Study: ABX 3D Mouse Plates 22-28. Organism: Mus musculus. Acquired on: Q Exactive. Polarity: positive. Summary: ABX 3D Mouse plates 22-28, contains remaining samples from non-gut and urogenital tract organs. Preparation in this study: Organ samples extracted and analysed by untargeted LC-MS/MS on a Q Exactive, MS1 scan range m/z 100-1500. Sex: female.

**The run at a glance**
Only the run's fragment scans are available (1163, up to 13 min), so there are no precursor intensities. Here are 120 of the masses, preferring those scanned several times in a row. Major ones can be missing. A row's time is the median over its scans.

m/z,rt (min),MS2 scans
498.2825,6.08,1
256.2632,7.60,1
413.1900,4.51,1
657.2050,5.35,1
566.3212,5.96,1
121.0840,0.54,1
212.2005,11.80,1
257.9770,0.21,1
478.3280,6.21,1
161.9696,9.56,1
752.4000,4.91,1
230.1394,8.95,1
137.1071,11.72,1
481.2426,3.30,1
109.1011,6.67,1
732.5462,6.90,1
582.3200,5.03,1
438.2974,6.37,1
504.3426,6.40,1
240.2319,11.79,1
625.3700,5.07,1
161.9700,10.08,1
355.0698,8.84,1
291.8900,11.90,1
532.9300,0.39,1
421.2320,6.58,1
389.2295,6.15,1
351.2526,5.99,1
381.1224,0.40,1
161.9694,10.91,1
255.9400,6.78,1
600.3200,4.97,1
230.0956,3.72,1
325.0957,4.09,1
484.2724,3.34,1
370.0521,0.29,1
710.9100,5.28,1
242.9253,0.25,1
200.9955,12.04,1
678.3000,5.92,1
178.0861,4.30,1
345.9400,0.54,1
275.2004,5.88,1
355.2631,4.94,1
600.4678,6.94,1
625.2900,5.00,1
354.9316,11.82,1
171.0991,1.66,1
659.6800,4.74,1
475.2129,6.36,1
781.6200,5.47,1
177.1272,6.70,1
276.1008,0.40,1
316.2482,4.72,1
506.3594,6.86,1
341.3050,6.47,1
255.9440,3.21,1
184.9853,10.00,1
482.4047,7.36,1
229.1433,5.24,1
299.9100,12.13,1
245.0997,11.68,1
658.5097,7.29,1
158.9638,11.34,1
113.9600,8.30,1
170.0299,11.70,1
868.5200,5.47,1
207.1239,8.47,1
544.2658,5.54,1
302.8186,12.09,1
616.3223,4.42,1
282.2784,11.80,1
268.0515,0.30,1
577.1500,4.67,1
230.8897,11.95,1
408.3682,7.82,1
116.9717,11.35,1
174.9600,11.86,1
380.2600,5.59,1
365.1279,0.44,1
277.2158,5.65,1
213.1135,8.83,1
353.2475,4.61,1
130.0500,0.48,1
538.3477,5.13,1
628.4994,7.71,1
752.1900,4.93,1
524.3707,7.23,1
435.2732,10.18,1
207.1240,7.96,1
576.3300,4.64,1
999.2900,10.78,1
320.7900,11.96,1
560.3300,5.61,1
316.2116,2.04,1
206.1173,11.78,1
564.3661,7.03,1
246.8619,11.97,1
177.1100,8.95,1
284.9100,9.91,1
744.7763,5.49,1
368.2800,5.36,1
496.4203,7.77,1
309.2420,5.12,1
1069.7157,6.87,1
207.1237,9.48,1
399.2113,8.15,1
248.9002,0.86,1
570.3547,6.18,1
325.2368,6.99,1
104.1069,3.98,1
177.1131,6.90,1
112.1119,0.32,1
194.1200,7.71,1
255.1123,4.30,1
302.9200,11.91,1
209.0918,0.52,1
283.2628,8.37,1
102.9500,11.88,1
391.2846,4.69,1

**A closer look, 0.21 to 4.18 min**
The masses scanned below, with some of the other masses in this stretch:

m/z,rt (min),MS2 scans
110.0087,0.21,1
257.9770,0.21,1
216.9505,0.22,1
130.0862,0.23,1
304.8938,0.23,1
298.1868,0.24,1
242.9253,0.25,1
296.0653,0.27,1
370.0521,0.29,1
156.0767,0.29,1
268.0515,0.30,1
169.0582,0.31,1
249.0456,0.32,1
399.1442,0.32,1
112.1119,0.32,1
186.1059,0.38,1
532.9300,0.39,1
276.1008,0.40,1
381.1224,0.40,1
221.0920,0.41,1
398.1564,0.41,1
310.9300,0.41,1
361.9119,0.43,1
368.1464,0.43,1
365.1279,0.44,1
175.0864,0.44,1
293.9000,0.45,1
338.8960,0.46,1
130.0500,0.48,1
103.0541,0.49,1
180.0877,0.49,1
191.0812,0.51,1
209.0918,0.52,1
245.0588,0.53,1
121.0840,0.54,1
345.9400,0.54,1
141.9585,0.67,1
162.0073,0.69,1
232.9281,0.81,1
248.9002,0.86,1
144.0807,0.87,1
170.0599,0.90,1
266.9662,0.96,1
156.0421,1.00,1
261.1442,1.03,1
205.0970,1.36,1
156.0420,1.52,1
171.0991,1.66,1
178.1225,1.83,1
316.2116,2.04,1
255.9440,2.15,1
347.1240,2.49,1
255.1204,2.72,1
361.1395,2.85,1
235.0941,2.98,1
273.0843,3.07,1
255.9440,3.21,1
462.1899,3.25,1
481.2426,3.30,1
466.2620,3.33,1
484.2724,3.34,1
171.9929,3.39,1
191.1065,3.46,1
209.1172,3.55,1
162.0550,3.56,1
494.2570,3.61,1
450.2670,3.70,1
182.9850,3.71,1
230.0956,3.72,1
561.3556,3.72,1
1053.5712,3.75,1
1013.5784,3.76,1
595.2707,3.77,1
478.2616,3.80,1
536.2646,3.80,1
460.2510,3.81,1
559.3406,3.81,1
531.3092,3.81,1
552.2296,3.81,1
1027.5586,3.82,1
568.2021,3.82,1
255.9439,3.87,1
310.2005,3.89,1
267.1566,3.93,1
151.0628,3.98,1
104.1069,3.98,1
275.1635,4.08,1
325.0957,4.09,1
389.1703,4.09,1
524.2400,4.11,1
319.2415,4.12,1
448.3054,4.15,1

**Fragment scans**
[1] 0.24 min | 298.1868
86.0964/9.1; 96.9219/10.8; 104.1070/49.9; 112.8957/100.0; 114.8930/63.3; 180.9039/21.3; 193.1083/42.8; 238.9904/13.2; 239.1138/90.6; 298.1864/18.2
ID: Neutral losses: C3H9N to 239.1138. Fragments with one fitting formula: 104.1070 C5H14NO+, 86.0964 C5H12N+.

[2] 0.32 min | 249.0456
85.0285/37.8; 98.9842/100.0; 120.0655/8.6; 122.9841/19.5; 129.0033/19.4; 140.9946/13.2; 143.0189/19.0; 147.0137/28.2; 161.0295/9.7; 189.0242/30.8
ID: Neutral losses: C2H4O2 to 189.0242.

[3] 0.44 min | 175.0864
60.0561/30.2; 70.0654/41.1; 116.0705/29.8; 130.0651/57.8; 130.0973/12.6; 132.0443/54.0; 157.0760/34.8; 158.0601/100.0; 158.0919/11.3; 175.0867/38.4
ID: The ion is C10H11N2O+. Possibly formed in the source.
Assigned peaks:
70.0654 = C4H8N+ (loss of C6H3NO)
130.0651 = C9H8N+ (loss of CH3NO)
132.0443 = C8H6NO+ (loss of C2H5N)
157.0760 = C10H9N2+ (loss of H2O)
158.0601 = C10H8NO+ (loss of NH3)
175.0867 = precursor

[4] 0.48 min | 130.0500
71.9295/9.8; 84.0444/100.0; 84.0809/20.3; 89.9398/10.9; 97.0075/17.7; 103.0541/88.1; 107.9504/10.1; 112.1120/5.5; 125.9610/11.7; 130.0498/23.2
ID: [M+H]+ of C5H7NO3; best candidate, uncertain: Pyroglutamic acid, O=C1CCC(C(=O)O)N1. Some main peaks are unassigned, so the spectrum may be mixed.

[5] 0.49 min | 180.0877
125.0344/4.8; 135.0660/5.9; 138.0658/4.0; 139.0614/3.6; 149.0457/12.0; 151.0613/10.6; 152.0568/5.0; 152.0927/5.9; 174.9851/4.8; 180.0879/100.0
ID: C7H10N5O+; most likely C7H9N5O as [M+H]+. No structure assigned.
Assigned peaks:
135.0660 = C6H7N4+ (loss of CH3NO)
138.0658 = C6H8N3O+ (loss of CH2N2)
139.0614 = C5H7N4O+ (loss of C2H3N)
149.0457 = C6H5N4O+ (loss of CH5N)
151.0613 = C6H7N4O+ (loss of CH3N)
152.0568 = C5H6N5O+ (loss of C2H4)
152.0927 = C6H10N5+ (loss of CO)
180.0879 = precursor

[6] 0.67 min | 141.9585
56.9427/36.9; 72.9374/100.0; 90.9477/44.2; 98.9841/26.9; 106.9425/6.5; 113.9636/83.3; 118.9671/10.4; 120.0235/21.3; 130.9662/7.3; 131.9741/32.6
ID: Reads as inorganic or metal-containing ion.

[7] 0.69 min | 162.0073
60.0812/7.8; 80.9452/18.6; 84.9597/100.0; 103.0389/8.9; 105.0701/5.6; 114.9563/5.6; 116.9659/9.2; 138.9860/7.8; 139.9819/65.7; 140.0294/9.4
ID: Reads as inorganic or metal-containing ion.

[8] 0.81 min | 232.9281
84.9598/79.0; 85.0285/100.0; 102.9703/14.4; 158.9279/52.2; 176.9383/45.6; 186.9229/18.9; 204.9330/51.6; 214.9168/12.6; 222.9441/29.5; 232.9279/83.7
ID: Reads as inorganic or metal-containing ion.

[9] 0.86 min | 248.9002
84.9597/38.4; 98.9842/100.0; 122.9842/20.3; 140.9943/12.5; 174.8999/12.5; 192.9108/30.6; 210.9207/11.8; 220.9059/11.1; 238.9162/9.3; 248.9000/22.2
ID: Reads as inorganic or metal-containing ion.

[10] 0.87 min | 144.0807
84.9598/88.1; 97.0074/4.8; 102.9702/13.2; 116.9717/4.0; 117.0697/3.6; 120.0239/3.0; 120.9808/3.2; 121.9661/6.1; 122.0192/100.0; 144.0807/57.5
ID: Ion formula probably C10H10N+. Possibly formed in the source. Some main peaks are unassigned, so the spectrum may be mixed.

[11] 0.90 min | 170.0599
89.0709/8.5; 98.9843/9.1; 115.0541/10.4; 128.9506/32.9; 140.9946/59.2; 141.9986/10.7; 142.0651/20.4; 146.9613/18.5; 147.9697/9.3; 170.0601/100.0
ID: Ion formula probably C11H8NO+.

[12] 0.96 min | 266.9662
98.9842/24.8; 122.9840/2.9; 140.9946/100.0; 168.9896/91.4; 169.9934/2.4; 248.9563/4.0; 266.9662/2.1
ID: [M+H]+ of C3H8O10P2, probably 2,3-Bisphosphoglyceric acid, O=C(O)C(COP(=O)(O)O)OP(=O)(O)O. Class: Organic phosphonic acids and derivatives.
Assigned peaks:
98.9842 = H4O4P+ (loss of C3H5O6P)
140.9946 = C2H6O5P+ (loss of CH3O5P)
168.9896 = C3H6O6P+ (loss of H3PO4)
266.9662 = precursor
Candidates for C3H8O10P2 [M+H]+, with the chance of each:
2,3-Bisphosphoglyceric acid, O=C(O)C(COP(=O)(O)O)OP(=O)(O)O: 0.77
1,3-Bisphosphoglyceric acid, O=C(OP(=O)(O)O)C(O)COP(=O)(O)O: 0.09
(1,2-dihydroxy-3-oxo-3-phosphonooxypropyl)phosphonic acid, O=C(OP(=O)(O)O)C(O)C(O)P(=O)(O)O: 0.03
other: 0.11

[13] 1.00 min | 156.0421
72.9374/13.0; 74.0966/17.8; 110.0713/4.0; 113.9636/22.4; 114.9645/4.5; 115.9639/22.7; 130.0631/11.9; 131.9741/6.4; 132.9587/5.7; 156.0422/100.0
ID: Reads as inorganic or metal-containing ion.

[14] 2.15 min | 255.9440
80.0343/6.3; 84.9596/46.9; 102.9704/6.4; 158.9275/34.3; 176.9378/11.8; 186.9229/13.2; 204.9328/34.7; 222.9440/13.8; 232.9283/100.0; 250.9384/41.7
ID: Reads as inorganic or metal-containing ion.

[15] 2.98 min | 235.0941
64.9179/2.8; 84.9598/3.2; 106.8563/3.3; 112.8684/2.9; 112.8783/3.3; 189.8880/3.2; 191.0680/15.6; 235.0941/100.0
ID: Ion formula probably C11H16NaO4+.

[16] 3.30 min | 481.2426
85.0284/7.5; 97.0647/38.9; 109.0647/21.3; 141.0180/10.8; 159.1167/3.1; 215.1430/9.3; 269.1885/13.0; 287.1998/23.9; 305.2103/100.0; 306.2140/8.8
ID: C25H37O9+; most likely C25H36O9 as [M+H]+. No structure assigned. Class: Steroids and steroid derivatives.
Assigned peaks:
85.0284 = C4H5O2+
97.0647 = C6H9O+
109.0647 = C7H9O+
141.0180 = C6H5O4+
215.1430 = C15H19O+
287.1998 = C19H27O2+ (loss of C6H10O7)
305.2103 = C19H29O3+ (loss of C6H8O6)
Candidates for C25H36O9 [M+H]+, with the chance of each:
CC12CCC(=O)C=C1CCC1C2CCC2(C)C1CC(O)C2OC1OC(C(=O)O)C(O)C(O)C1O (in silico): 0.05
CC12CCC(=O)C=C1CCC1C2CCC2(C)C(O)C(OC3OC(C(=O)O)C(O)C(O)C3O)CC12 (in silico): 0.05
other: 0.90

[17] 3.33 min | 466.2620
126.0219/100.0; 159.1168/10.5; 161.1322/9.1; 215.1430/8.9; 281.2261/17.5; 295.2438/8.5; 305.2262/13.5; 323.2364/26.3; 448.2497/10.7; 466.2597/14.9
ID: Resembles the [M+H-2H2O]+ spectrum of taurohyocholic acid (CC(CCC(=O)NCCS(=O)(=O)O)C1CCC2C3C(O)C(O)C4CC(O)CCC4(C)C3CCC12C, m/z 480.2778); the precursor differs by -CH2. Ion formula C25H40NO5S+. The scaffold is a hypothesis.
Assigned peaks:
126.0219 = C2H8NO3S+
159.1168 = C12H15+
161.1322 = C12H17+
305.2262 = C23H29+
323.2364 = C23H31O+
466.2597 = precursor

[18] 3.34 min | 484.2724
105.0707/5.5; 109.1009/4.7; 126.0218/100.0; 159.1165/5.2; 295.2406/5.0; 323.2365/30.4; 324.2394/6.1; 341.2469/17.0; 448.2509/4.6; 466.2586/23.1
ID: Ion formula probably C25H42NO6S+. Class: Steroids and steroid derivatives.
Assigned peaks:
105.0707 = C8H9+
109.1009 = C8H13+
126.0218 = C2H8NO3S+
159.1165 = C12H15+
323.2365 = C23H31O+
341.2469 = C23H33O2+
448.2509 = C25H38NO4S+ (loss of 2 H2O)

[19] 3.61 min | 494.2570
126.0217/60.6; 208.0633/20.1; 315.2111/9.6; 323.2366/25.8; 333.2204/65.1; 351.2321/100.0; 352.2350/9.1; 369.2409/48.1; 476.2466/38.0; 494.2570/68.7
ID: The ion is C26H40NO6S+. Class: Steroids and steroid derivatives.
Assigned peaks:
126.0217 = C2H8NO3S+
208.0633 = C7H14NO4S+
315.2111 = C24H27+
323.2366 = C23H31O+ (loss of C3H9NO5S)
333.2204 = C24H29O+
351.2321 = C24H31O2+
476.2466 = C26H38NO5S+ (loss of H2O)
494.2570 = precursor

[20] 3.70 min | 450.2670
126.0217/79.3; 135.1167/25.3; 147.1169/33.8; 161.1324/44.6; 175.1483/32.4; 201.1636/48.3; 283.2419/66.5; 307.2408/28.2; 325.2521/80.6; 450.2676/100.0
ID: C25H43NO6S, [M+H-2H2O]+, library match (level 2). SMILES CC(CC(=O)NCCS(=O)(=O)O)C1CCC2C3C(O)CC4CC(O)CCC4(C)C3CCC12C No standard was run, so an isomer is possible.
Assigned peaks:
126.0217 = C2H8NO3S+
135.1167 = C10H15+
147.1169 = C11H15+
161.1324 = C12H17+
175.1483 = C13H19+
201.1636 = C15H21+
283.2419 = C21H31+ (loss of C4H9NO4S)
325.2521 = C23H33O+ (loss of C2H7NO3S)
450.2676 = precursor

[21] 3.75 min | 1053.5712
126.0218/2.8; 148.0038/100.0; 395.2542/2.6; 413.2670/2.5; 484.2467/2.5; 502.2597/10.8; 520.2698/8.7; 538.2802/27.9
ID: The ion is C52H90N2NaO14S2+. Class: Steroids and steroid derivatives.
Candidates for C26H45NO7S [2M+Na]+, with the chance of each:
taurohyocholic acid, CC(CCC(=O)NCCS(=O)(=O)O)C1CCC2C3C(O)C(O)C4CC(O)CCC4(C)C3CCC12C: 0.13
Taurocholic acid, CC(CCC(=O)NCCS(=O)(=O)O)C1CCC2C3C(O)CC4CC(O)CCC4(C)C3CC(O)C12C: 0.07
other: 0.80

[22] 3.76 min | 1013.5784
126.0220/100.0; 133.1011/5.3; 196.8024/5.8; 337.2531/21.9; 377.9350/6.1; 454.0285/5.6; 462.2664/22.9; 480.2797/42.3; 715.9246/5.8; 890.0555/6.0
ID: The ion is C52H89N2O13S2+. Another ion of the same compound would help confirm this.
Assigned peaks:
126.0220 = C2H8NO3S+
133.1011 = C10H13+
337.2531 = C24H33O+
462.2664 = C26H40NO4S+

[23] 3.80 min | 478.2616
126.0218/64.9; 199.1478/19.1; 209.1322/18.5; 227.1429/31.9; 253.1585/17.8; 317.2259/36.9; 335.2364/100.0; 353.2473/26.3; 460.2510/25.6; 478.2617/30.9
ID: The ion is C26H40NO5S+. Possibly formed in the source.
Assigned peaks:
126.0218 = C2H8NO3S+
199.1478 = C15H19+
209.1322 = C16H17+
227.1429 = C16H19O+
253.1585 = C18H21O+
317.2259 = C24H29+
335.2364 = C24H31O+
353.2473 = C24H33O2+ (loss of C2H7NO3S)
460.2510 = C26H38NO4S+ (loss of H2O)
478.2617 = precursor

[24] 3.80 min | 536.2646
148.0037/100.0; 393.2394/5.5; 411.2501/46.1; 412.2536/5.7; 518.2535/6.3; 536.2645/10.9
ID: Likely CC(CCC(=O)NCCS(=O)(=O)O)C1CCC2C3C(O)CC4CC(=O)CCC4(C)C3CC(O)C12C or a close isomer (C26H43NO7S, [M+Na]+).
Assigned peaks:
411.2501 = C24H36NaO4+ (loss of C2H7NO3S)
518.2535 = C26H41NNaO6S+ (loss of H2O)
536.2645 = precursor
Candidates for C26H43NO7S [M+Na]+, with the chance of each:
CC(CCC(=O)NCCS(=O)(=O)O)C1CCC2C3C(O)CC4CC(=O)CCC4(C)C3CC(O)C12C: 0.29
other: 0.71

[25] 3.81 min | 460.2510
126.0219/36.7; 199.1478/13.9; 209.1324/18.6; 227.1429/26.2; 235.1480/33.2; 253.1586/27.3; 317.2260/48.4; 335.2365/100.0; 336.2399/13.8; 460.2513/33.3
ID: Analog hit: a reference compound | CC(CCC(=O)NCCS(=O)(=O)O)C1CCC2C3C(O)CC4CC(=O)CCC4(C)C3CC(O)C12C | [M+H-2H2O]+ | delta -18.0106 | -H2O. Ion formula C26H38NO4S+. The formula is firmer than the structure.
Assigned peaks:
126.0219 = C2H8NO3S+
199.1478 = C15H19+
209.1324 = C16H17+
227.1429 = C16H19O+
235.1480 = C18H19+
253.1586 = C18H21O+
317.2260 = C24H29+
335.2365 = C24H31O+ (loss of C2H7NO3S)
460.2513 = precursor

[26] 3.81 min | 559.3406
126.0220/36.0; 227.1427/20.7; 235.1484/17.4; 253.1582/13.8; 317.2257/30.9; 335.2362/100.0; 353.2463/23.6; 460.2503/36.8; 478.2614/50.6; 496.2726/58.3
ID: Tentative formulas, best first: C28H51N2O7S+, score 0.19.

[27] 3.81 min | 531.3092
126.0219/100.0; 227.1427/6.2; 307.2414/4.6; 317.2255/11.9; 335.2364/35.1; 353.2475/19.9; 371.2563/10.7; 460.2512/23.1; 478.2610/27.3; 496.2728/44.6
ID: Comes out with scan 24, and together they fit one molecule, C26H43NO7S, as [M+Na]+ there and [M+NH4]+ here. The ion is then C26H47N2O7S+.
Assigned peaks:
126.0219 = C2H8NO3S+
227.1427 = C16H19O+
460.2512 = C26H38NO4S+
478.2610 = C26H40NO5S+ (loss of 2 H2O + NH3)
496.2728 = C26H42NO6S+ (loss of H2O + NH3)

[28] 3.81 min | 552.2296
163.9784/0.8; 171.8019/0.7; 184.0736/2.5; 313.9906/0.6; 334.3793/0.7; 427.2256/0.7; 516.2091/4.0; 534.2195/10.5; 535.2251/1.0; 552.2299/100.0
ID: Neutral losses: H2O to 534.2195, 2 H2O to 516.2091. Tentative formulas, best first: C20H40N3NaO11P+, score 0.10.

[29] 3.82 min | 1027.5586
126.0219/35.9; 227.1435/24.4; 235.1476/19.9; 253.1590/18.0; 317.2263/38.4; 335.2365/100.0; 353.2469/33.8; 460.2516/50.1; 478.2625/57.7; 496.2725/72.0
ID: The ion is C52H87N2O14S2+. Class: Steroids and steroid derivatives.
Assigned peaks:
126.0219 = C2H8NO3S+
227.1435 = C16H19O+
460.2516 = C26H38NO4S+
478.2625 = C26H40NO5S+
496.2725 = C26H42NO6S+

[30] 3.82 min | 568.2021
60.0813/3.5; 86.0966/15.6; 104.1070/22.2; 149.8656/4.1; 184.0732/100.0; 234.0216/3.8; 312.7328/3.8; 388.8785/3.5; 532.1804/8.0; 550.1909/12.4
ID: The ion is best explained as C26H34NO13+.
Assigned peaks:
86.0966 = C5H12N+
104.1070 = C5H14NO+
532.1804 = C26H30NO11+ (loss of 2 H2O)
550.1909 = C26H32NO12+ (loss of H2O)

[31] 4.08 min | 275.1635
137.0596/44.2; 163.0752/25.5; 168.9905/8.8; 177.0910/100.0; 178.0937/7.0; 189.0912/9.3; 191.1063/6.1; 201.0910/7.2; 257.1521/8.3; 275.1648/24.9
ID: The ion is C17H23O3+.
Assigned peaks:
137.0596 = C8H9O2+ (loss of C9H14O)
163.0752 = C10H11O2+ (loss of C7H12O)
177.0910 = C11H13O2+ (loss of C6H10O)
189.0912 = C12H13O2+ (loss of C5H10O)
191.1063 = C12H15O2+ (loss of C5H8O)
201.0910 = C13H13O2+ (loss of C4H10O)
275.1648 = precursor
Candidates, with the chance of each:
Cc1cc(O)cc2c1OC(C)(CCCC(C)C(=O)O)CC2 as [M+H-H2O]+: 0.07
CC(C=O)=CCCC1(C)CCc2cc(O)cc(C)c2O1 as [M+H]+ (in silico): 0.06
CC1(C=O)CCCC2(C)c3cc(O)cc(O)c3CCC12 as [M+H]+ (in silico): 0.03
other: 0.84

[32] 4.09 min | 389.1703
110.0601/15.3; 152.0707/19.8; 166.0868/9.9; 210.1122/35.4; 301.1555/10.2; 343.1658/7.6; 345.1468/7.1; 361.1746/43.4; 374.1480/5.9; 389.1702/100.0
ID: The ion is C20H25N2O6+.
Assigned peaks:
110.0601 = C6H8NO+
152.0707 = C8H10NO2+
166.0868 = C9H12NO2+
210.1122 = C11H16NO3+ (loss of C9H9NO3)
301.1555 = C17H21N2O3+ (loss of C3H4O3)
343.1658 = C19H23N2O4+ (loss of CH2O2)
361.1746 = C19H25N2O5+ (loss of CO)
374.1480 = C19H22N2O6+•
389.1702 = precursor
Candidates for C20H24N2O6 [M+H]+, with the chance of each:
COC(=O)CCc1c(C=O)[nH]c(-c2[nH]c(C=O)c(CCC(=O)OC)c2C)c1C: 0.06
COC(=O)CCc1c(Cc2[nH]c(C=O)c(C)c2CCC(=O)O)[nH]c(C=O)c1C: 0.04
other: 0.90

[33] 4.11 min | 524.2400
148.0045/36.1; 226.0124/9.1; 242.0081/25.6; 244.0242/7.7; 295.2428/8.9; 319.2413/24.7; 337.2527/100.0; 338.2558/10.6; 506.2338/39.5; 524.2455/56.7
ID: Unassigned.

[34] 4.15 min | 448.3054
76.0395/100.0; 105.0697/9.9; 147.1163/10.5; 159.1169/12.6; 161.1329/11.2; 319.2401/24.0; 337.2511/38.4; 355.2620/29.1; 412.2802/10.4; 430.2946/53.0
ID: C26H42NO5+; most likely C26H41NO5 as [M+H]+. No structure assigned.
Assigned peaks:
76.0395 = C2H6NO2+
105.0697 = C8H9+
147.1163 = C11H15+
159.1169 = C12H15+
161.1329 = C12H17+
355.2620 = C24H35O2+ (loss of C2H7NO3)
430.2946 = C26H40NO4+ (loss of H2O)
Candidates for C26H41NO5 [M+H]+, with the chance of each:
7-oxo-glycolithocholate, CC(CCC(=O)NCC(=O)O)C1CCC2C3C(=O)CC4CC(O)CCC4(C)C3CCC12C: 0.18
CC(CCC(=O)NCC(=O)O)C1CCC2C3CC(=O)C4CC(O)CCC4(C)C3CCC12C (in silico): 0.03
other: 0.79

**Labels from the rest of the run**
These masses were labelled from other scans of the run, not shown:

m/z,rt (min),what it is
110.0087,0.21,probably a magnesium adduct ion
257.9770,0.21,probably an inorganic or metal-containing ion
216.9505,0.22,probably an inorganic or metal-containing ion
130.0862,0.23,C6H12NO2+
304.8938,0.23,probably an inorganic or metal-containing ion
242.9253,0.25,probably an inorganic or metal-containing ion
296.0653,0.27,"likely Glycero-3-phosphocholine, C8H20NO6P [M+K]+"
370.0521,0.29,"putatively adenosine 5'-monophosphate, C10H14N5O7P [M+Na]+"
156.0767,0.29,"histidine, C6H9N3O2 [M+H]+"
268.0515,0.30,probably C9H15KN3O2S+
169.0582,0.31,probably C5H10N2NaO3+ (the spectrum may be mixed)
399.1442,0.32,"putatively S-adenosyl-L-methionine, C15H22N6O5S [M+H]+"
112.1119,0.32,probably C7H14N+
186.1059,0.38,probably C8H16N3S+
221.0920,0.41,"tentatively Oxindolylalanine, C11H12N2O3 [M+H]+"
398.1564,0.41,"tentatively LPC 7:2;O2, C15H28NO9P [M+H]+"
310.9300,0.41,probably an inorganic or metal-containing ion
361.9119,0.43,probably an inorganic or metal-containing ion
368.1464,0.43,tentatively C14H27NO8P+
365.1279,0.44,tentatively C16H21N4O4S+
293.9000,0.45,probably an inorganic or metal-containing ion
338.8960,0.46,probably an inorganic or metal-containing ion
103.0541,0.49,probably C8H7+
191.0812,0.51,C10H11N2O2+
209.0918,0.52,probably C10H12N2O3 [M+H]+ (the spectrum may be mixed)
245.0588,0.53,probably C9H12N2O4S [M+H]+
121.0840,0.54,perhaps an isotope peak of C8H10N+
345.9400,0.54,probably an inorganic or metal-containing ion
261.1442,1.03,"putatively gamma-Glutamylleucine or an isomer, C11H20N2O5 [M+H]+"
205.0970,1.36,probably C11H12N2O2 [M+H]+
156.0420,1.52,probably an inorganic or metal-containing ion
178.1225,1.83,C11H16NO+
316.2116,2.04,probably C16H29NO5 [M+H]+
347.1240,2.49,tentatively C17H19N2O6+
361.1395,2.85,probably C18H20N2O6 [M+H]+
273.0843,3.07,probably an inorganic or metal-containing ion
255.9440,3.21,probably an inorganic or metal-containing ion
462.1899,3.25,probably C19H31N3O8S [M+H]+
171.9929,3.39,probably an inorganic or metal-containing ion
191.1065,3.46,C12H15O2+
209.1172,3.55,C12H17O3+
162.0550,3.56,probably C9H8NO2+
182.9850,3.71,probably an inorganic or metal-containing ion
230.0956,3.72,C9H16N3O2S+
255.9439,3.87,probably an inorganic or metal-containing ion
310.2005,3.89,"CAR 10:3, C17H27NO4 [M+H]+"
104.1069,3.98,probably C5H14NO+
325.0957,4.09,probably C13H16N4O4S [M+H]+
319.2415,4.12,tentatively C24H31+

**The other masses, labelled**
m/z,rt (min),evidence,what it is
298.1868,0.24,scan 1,unknown
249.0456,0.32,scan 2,unknown
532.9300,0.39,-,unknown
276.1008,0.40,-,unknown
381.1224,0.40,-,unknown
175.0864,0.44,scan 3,C10H11N2O+
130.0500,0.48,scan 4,"tentatively Pyroglutamic acid, C5H7NO3 [M+H]+ (the spectrum may be mixed)"
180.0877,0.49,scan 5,probably C7H9N5O [M+H]+
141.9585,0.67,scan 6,probably an inorganic or metal-containing ion
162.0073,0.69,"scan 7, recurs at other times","probably an inorganic or metal-containing ion (perhaps background, or a peak's tail)"
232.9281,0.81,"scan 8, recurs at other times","probably an inorganic or metal-containing ion (perhaps background, or a peak's tail)"
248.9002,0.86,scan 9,probably an inorganic or metal-containing ion
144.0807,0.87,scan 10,tentatively C10H10N+ (the spectrum may be mixed)
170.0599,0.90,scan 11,tentatively C11H8NO+
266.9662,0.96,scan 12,"likely 2,3-Bisphosphoglyceric acid, C3H8O10P2 [M+H]+"
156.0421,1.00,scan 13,probably an inorganic or metal-containing ion
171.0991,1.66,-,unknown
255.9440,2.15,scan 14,probably an inorganic or metal-containing ion
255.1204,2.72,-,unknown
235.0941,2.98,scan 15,tentatively C11H16NaO4+
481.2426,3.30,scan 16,probably C25H36O9 [M+H]+
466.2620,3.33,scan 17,C25H40NO5S+
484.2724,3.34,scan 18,tentatively C25H42NO6S+
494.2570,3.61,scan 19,C26H40NO6S+
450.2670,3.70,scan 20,"putatively CC(CC(=O)NCCS(=O)(=O)O)C1CCC2C3C(O)CC4CC(O)CCC4(C)C3CCC12C, C25H43NO6S [M+H-2H2O]+"
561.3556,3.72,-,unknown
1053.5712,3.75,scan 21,C52H90N2NaO14S2+
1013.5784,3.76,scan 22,probably C52H89N2O13S2+
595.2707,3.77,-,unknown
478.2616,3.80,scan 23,C26H40NO5S+
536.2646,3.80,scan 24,"likely CC(CCC(=O)NCCS(=O)(=O)O)C1CCC2C3C(O)CC4CC(=O)CCC4(C)C3CC(O)C12C or an isomer, C26H43NO7S [M+Na]+"
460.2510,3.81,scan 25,C26H38NO4S+
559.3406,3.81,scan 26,unknown
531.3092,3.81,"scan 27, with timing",probably [M+NH4]+ of the molecule that gives 536.2646 (C26H43NO7S)
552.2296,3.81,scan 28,unknown
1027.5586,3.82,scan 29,C52H87N2O14S2+
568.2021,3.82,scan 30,C26H34NO13+
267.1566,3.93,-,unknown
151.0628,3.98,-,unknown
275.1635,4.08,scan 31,C17H23O3+
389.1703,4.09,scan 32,C20H25N2O6+
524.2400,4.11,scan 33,unknown
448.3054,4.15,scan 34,probably C26H41NO5 [M+H]+

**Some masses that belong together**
- At 3.80 min, 2 masses probably come from one molecule, likely CC(CCC(=O)NCCS(=O)(=O)O)C1CCC2C3C(O)CC4CC(=O)CCC4(C)C3CC(O)C12C or an isomer (C26H43NO7S): 536.2646 [M+Na]+ and 531.3092 [M+NH4]+.